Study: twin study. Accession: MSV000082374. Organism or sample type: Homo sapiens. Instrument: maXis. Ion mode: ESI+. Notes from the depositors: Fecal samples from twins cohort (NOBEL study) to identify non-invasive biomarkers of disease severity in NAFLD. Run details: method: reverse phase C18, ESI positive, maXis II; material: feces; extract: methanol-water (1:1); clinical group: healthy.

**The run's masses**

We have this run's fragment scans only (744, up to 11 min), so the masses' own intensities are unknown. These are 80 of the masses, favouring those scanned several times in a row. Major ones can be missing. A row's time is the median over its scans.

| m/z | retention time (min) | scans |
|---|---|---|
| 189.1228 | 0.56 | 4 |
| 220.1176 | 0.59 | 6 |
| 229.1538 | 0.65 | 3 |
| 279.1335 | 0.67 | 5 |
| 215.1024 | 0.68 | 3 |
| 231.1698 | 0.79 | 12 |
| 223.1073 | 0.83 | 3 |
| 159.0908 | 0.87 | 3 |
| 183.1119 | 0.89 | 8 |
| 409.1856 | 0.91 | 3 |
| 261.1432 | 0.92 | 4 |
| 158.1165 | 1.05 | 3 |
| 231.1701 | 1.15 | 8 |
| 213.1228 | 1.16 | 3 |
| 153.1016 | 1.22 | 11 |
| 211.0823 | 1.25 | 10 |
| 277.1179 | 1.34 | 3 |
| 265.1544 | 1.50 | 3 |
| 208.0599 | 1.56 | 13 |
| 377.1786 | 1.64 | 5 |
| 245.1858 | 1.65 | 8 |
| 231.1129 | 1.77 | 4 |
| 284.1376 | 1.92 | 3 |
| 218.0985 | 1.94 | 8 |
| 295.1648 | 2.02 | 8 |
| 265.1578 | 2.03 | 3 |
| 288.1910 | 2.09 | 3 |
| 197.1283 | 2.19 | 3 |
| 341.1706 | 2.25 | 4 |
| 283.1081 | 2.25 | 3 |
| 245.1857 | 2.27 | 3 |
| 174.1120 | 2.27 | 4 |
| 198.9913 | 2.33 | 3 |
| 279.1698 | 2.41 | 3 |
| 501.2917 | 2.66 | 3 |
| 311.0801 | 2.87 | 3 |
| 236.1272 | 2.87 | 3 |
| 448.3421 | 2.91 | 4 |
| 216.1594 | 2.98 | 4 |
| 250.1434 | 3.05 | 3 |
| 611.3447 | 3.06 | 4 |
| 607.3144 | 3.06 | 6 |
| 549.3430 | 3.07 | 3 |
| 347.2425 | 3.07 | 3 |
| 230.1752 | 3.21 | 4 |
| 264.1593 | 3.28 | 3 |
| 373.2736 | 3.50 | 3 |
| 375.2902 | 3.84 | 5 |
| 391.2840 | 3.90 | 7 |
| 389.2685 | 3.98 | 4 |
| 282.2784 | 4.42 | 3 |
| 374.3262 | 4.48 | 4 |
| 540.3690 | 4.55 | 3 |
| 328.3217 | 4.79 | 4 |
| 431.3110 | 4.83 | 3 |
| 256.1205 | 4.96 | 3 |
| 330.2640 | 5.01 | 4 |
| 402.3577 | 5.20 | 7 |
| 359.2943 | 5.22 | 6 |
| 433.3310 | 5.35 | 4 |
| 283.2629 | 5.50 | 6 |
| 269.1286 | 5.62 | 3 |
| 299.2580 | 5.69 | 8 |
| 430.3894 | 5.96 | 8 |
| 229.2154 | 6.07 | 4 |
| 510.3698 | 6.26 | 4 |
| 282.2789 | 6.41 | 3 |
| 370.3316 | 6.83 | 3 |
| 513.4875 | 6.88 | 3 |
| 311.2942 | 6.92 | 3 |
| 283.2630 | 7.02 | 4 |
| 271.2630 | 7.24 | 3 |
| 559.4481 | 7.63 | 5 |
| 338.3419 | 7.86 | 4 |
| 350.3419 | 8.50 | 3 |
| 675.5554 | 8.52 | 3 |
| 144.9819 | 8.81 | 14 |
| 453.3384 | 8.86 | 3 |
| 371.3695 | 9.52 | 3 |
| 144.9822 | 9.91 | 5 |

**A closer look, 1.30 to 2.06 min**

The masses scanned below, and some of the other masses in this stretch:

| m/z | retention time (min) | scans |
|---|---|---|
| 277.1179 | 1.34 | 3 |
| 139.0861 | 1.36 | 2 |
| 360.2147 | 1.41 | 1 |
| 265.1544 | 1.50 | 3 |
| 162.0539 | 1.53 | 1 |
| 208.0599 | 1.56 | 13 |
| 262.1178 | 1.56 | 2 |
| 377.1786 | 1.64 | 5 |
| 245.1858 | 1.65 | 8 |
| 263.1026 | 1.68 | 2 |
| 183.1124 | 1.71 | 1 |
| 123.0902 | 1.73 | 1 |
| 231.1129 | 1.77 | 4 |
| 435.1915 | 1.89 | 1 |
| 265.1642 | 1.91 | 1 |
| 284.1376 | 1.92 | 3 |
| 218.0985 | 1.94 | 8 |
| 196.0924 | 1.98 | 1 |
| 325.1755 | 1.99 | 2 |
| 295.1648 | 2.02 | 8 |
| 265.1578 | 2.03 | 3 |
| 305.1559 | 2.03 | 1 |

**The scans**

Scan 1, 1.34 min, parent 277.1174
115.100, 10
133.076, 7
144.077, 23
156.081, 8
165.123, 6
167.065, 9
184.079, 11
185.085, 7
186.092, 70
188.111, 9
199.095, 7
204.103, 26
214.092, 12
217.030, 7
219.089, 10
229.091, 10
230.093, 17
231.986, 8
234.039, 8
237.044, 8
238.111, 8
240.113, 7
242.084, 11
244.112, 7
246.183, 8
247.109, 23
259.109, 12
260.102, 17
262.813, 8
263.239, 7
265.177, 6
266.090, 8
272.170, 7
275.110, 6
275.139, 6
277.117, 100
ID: Tentative composition C14H17N2O4+.

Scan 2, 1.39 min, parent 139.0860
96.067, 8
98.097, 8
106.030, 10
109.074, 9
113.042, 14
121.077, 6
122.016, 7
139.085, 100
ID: Tentative composition C7H11N2O+.

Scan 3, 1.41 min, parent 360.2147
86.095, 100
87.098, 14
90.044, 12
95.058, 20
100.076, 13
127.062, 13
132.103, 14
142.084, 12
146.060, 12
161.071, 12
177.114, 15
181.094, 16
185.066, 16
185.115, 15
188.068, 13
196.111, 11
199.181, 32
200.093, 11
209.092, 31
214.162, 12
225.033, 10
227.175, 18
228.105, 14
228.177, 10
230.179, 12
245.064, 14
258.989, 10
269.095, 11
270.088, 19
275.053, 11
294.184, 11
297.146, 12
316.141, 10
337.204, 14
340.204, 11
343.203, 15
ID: Tentative composition C16H30N3O6+. A better scan would help confirm this.
Candidates for C16H29N3O6 [M+H]+, with the chance of each: Leu-Leu-Asp, CC(C)CC(N)C(=O)NC(CC(C)C)C(=O)NC(CC(=O)O)C(=O)O, p=15%; Ile-Leu-Asp, CCC(C)C(N)C(=O)NC(CC(C)C)C(=O)NC(CC(=O)O)C(=O)O, p=7%; Ile-Ile-Asp, CCC(C)C(N)C(=O)NC(C(=O)NC(CC(=O)O)C(=O)O)C(C)CC, p=6%; Leu-Ile-Asp, CCC(C)C(NC(=O)C(N)CC(C)C)C(=O)NC(CC(=O)O)C(=O)O, p=5%; Leu-Asp-Leu, CC(C)CC(N)C(=O)NC(CC(=O)O)C(=O)NC(CC(C)C)C(=O)O, p=3%; none of these, p=64%
Fragment ions: 86.095 C5H12N+; 100.076 C5H10NO+; 142.084 C7H12NO2+; 146.060 C9H8NO+; 161.071 C9H9N2O+; 188.068 C11H10NO2+; 196.111 C14H14N+; 199.181 C11H23N2O+; 227.175 C12H23N2O2+

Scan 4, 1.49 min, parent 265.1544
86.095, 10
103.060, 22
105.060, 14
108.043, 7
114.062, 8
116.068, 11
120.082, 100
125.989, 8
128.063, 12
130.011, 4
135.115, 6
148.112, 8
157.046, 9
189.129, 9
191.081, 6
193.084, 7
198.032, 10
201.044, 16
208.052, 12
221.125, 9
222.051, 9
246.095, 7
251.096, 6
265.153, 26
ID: Composition C14H21N2O3+; not identified further. A better scan would help confirm this.

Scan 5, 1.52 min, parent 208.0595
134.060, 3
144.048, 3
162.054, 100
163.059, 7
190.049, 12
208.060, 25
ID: Ion C10H10NO4+, likely [M+H]+ of C10H9NO4; structure open. A better scan would help confirm this.
Candidates for C10H9NO4 [M+H]+, with the chance of each: 2-(7-hydroxy-2-oxo-1,3-dihydroindol-3-yl)acetic acid, O=C(O)CC1C(=O)Nc2c(O)cccc21, p=12%; 2-(6-hydroxy-2-oxo-1,3-dihydroindol-3-yl)acetic acid, O=C(O)CC1C(=O)Nc2cc(O)ccc21, p=4%; 2-(5-hydroxy-2-oxo-1,3-dihydroindol-3-yl)acetic acid, O=C(O)CC1C(=O)Nc2ccc(O)cc21 (in silico), p=3%; none of these, p=81%
Fragment ions: 162.054 C9H8NO2+ (loss of CH2O2); 190.049 C10H8NO3+ (loss of H2O); 208.060 C10H10NO4+ precursor

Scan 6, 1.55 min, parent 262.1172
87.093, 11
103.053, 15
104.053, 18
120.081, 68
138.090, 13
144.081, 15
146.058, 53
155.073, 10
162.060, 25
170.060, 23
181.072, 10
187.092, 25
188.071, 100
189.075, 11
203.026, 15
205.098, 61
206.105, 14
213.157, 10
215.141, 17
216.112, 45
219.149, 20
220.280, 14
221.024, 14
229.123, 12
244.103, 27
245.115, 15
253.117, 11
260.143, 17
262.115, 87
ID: [M+H]+ of C13H15N3O3; probably Glycyl-tryptophan, NCC(=O)NC(Cc1c[nH]c2ccccc12)C(=O)O or a near isomer. Likely class: Carboxylic acids and derivatives.
Fragment ions: 103.053 C8H7+; 120.081 C8H10N+; 138.090 C8H12NO+; 144.081 C10H10N+; 146.058 C9H8NO+; 170.060 C11H8NO+ (loss of C2H8N2O2); 188.071 C11H10NO2+ (loss of C2H6N2O); 216.112 C12H14N3O+ (loss of CH2O2); 262.115 C13H16N3O3+ precursor

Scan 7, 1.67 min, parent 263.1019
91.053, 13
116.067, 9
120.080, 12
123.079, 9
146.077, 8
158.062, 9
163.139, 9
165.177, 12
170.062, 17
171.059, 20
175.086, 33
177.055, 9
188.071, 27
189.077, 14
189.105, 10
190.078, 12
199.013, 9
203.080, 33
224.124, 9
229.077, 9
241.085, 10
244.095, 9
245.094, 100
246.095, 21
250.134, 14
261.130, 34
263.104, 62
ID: Neutral losses: C2H4O2 to 203.080, C2H5NO2 to 188.071. By mass alone: 120.080 C8H10N+.

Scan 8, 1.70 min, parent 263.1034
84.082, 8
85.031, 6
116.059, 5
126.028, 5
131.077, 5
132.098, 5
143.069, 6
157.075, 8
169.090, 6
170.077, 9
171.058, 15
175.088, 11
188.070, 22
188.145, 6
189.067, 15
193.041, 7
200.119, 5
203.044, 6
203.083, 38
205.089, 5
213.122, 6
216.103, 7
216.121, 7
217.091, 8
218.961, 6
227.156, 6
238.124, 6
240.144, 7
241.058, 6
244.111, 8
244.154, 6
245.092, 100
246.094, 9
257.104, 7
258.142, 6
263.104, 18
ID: [2M+Na]+ of C8H8O; a weak lead is Phenylacetaldehyde, O=CCc1ccccc1 or something close to it. Another ion of the same compound would help confirm this.
Fragment ions: 203.044 C13H8NaO+ (loss of C3H8O); 245.092 C16H14NaO+ (loss of H2O); 263.104 C16H16NaO2+ precursor

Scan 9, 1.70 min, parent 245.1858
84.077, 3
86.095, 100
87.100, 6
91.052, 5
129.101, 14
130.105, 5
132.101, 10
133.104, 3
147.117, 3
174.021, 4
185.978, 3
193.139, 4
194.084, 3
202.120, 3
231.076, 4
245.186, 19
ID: Ion C12H25N2O3+, likely [M+H]+ of C12H24N2O3; structure open. A better scan would help confirm this.
Candidates for C12H24N2O3 [M+H]+, with the chance of each: Leucylleucine, CC(C)CC(N)C(=O)NC(CC(C)C)C(=O)O, p=9%; H-Leu-Ile-OH, CCC(C)C(NC(=O)C(N)CC(C)C)C(=O)O, p=6%; none of these, p=85%
Fragment ions: 86.095 C5H12N+; 91.052 C7H7+; 129.101 C6H13N2O+; 132.101 C6H14NO2+; 245.186 C12H25N2O3+ precursor

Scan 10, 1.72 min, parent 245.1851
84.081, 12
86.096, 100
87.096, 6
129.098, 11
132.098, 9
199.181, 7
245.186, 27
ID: Ion C12H25N2O3+, likely [M+H]+ of C12H24N2O3; structure open. A better scan would help confirm this.
Candidates for C12H24N2O3 [M+H]+, with the chance of each: Leucylleucine, CC(C)CC(N)C(=O)NC(CC(C)C)C(=O)O, p=27%; H-Leu-Ile-OH, CCC(C)C(NC(=O)C(N)CC(C)C)C(=O)O, p=5%; none of these, p=68%
Fragment ions: 84.081 C5H10N+; 86.096 C5H12N+; 199.181 C11H23N2O+ (loss of CH2O2); 245.186 C12H25N2O3+ precursor

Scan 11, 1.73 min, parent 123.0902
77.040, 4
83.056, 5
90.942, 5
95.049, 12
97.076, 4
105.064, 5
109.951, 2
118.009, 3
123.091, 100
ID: By mass alone: 97.076 C5H9N2+.

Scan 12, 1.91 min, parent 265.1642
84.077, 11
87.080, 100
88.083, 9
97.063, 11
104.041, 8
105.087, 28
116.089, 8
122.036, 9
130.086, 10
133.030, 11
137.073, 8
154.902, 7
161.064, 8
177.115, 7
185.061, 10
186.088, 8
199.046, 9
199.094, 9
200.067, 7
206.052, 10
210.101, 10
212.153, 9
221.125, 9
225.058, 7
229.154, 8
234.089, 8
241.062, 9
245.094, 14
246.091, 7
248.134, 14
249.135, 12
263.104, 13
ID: Tentative composition C12H25O6+. A better scan would help confirm this.

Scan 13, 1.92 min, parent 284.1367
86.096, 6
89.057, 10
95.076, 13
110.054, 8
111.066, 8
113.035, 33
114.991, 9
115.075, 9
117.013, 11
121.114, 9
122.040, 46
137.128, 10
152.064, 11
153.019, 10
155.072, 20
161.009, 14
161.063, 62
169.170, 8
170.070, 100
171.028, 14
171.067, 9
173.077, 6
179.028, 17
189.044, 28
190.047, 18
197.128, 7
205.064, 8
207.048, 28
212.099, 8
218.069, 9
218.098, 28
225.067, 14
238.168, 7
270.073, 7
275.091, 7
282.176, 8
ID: By mass alone: 86.096 C5H12N+.

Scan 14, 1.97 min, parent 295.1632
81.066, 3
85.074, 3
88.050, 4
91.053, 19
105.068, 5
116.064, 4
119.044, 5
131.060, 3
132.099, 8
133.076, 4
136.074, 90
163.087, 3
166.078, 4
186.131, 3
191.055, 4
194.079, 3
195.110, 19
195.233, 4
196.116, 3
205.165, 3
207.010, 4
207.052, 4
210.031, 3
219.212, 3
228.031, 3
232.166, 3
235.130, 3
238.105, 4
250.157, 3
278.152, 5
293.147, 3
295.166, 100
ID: Ion C15H23N2O4+, likely [M+H]+ of C15H22N2O4; structure open. Likely class: Carboxylic acids and derivatives.
Candidates for C15H22N2O4 [M+H]+, with the chance of each: H-Tyr-Leu-OH, CC(C)CC(NC(=O)C(N)Cc1ccc(O)cc1)C(=O)O, p=15%; H-Tyr-Ile-OH, CCC(C)C(NC(=O)C(N)Cc1ccc(O)cc1)C(=O)O, p=3%; none of these, p=82%
Fragment ions: 91.053 C7H7+; 105.068 C8H9+; 119.044 C3H7N2O3+; 133.076 C8H9N2+; 136.074 C8H10NO+; 195.110 C10H15N2O2+; 295.166 C15H23N2O4+ precursor

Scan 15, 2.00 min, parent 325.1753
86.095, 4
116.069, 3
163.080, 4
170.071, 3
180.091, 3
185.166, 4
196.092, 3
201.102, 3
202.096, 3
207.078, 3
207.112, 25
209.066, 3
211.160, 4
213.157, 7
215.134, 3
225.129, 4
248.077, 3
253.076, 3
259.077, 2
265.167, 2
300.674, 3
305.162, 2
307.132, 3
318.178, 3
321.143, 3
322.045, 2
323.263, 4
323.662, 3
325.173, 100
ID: Tentative composition C16H25N2O5+. A better scan would help confirm this.
Fragment ions: 86.095 C5H12N+; 116.069 C5H10NO2+; 207.078 C15H11O+; 207.112 C11H15N2O2+; 213.157 C11H21N2O2+; 325.173 C16H25N2O5+ precursor

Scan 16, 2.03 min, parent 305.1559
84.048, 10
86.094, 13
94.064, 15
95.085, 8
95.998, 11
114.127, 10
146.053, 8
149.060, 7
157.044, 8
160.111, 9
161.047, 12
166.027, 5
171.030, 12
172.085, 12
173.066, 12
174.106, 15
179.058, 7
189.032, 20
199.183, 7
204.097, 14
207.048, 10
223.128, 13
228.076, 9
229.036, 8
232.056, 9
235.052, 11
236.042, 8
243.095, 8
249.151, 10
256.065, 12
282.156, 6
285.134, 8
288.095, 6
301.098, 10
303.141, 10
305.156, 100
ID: By mass alone: 114.127 C7H16N+.

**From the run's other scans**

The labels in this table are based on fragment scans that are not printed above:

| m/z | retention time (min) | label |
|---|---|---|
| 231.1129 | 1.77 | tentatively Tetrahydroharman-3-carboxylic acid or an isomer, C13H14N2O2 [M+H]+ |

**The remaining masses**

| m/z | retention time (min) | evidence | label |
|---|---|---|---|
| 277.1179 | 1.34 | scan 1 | tentatively C14H17N2O4+ |
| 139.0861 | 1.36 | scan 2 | tentatively C7H11N2O+ |
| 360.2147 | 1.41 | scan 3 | tentatively C16H30N3O6+ |
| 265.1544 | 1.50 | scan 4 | probably C14H21N2O3+ |
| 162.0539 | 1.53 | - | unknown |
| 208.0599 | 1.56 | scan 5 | probably C10H9NO4 [M+H]+ |
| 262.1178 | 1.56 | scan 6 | likely Glycyl-tryptophan or an isomer, C13H15N3O3 [M+H]+ |
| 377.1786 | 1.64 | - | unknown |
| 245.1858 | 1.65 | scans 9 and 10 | probably C12H24N2O3 [M+H]+ |
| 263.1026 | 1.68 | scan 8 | tentatively Phenylacetaldehyde or an isomer, C8H8O [2M+Na]+ |
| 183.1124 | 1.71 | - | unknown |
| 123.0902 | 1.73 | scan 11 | unknown |
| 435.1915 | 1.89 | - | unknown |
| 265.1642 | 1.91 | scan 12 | tentatively C12H25O6+ |
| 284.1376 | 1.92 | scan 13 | unknown |
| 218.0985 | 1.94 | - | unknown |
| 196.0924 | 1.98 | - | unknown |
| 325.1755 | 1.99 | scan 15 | tentatively C16H25N2O5+ |
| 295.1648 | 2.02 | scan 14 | probably C15H22N2O4 [M+H]+ |
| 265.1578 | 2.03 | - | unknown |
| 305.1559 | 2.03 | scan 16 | unknown |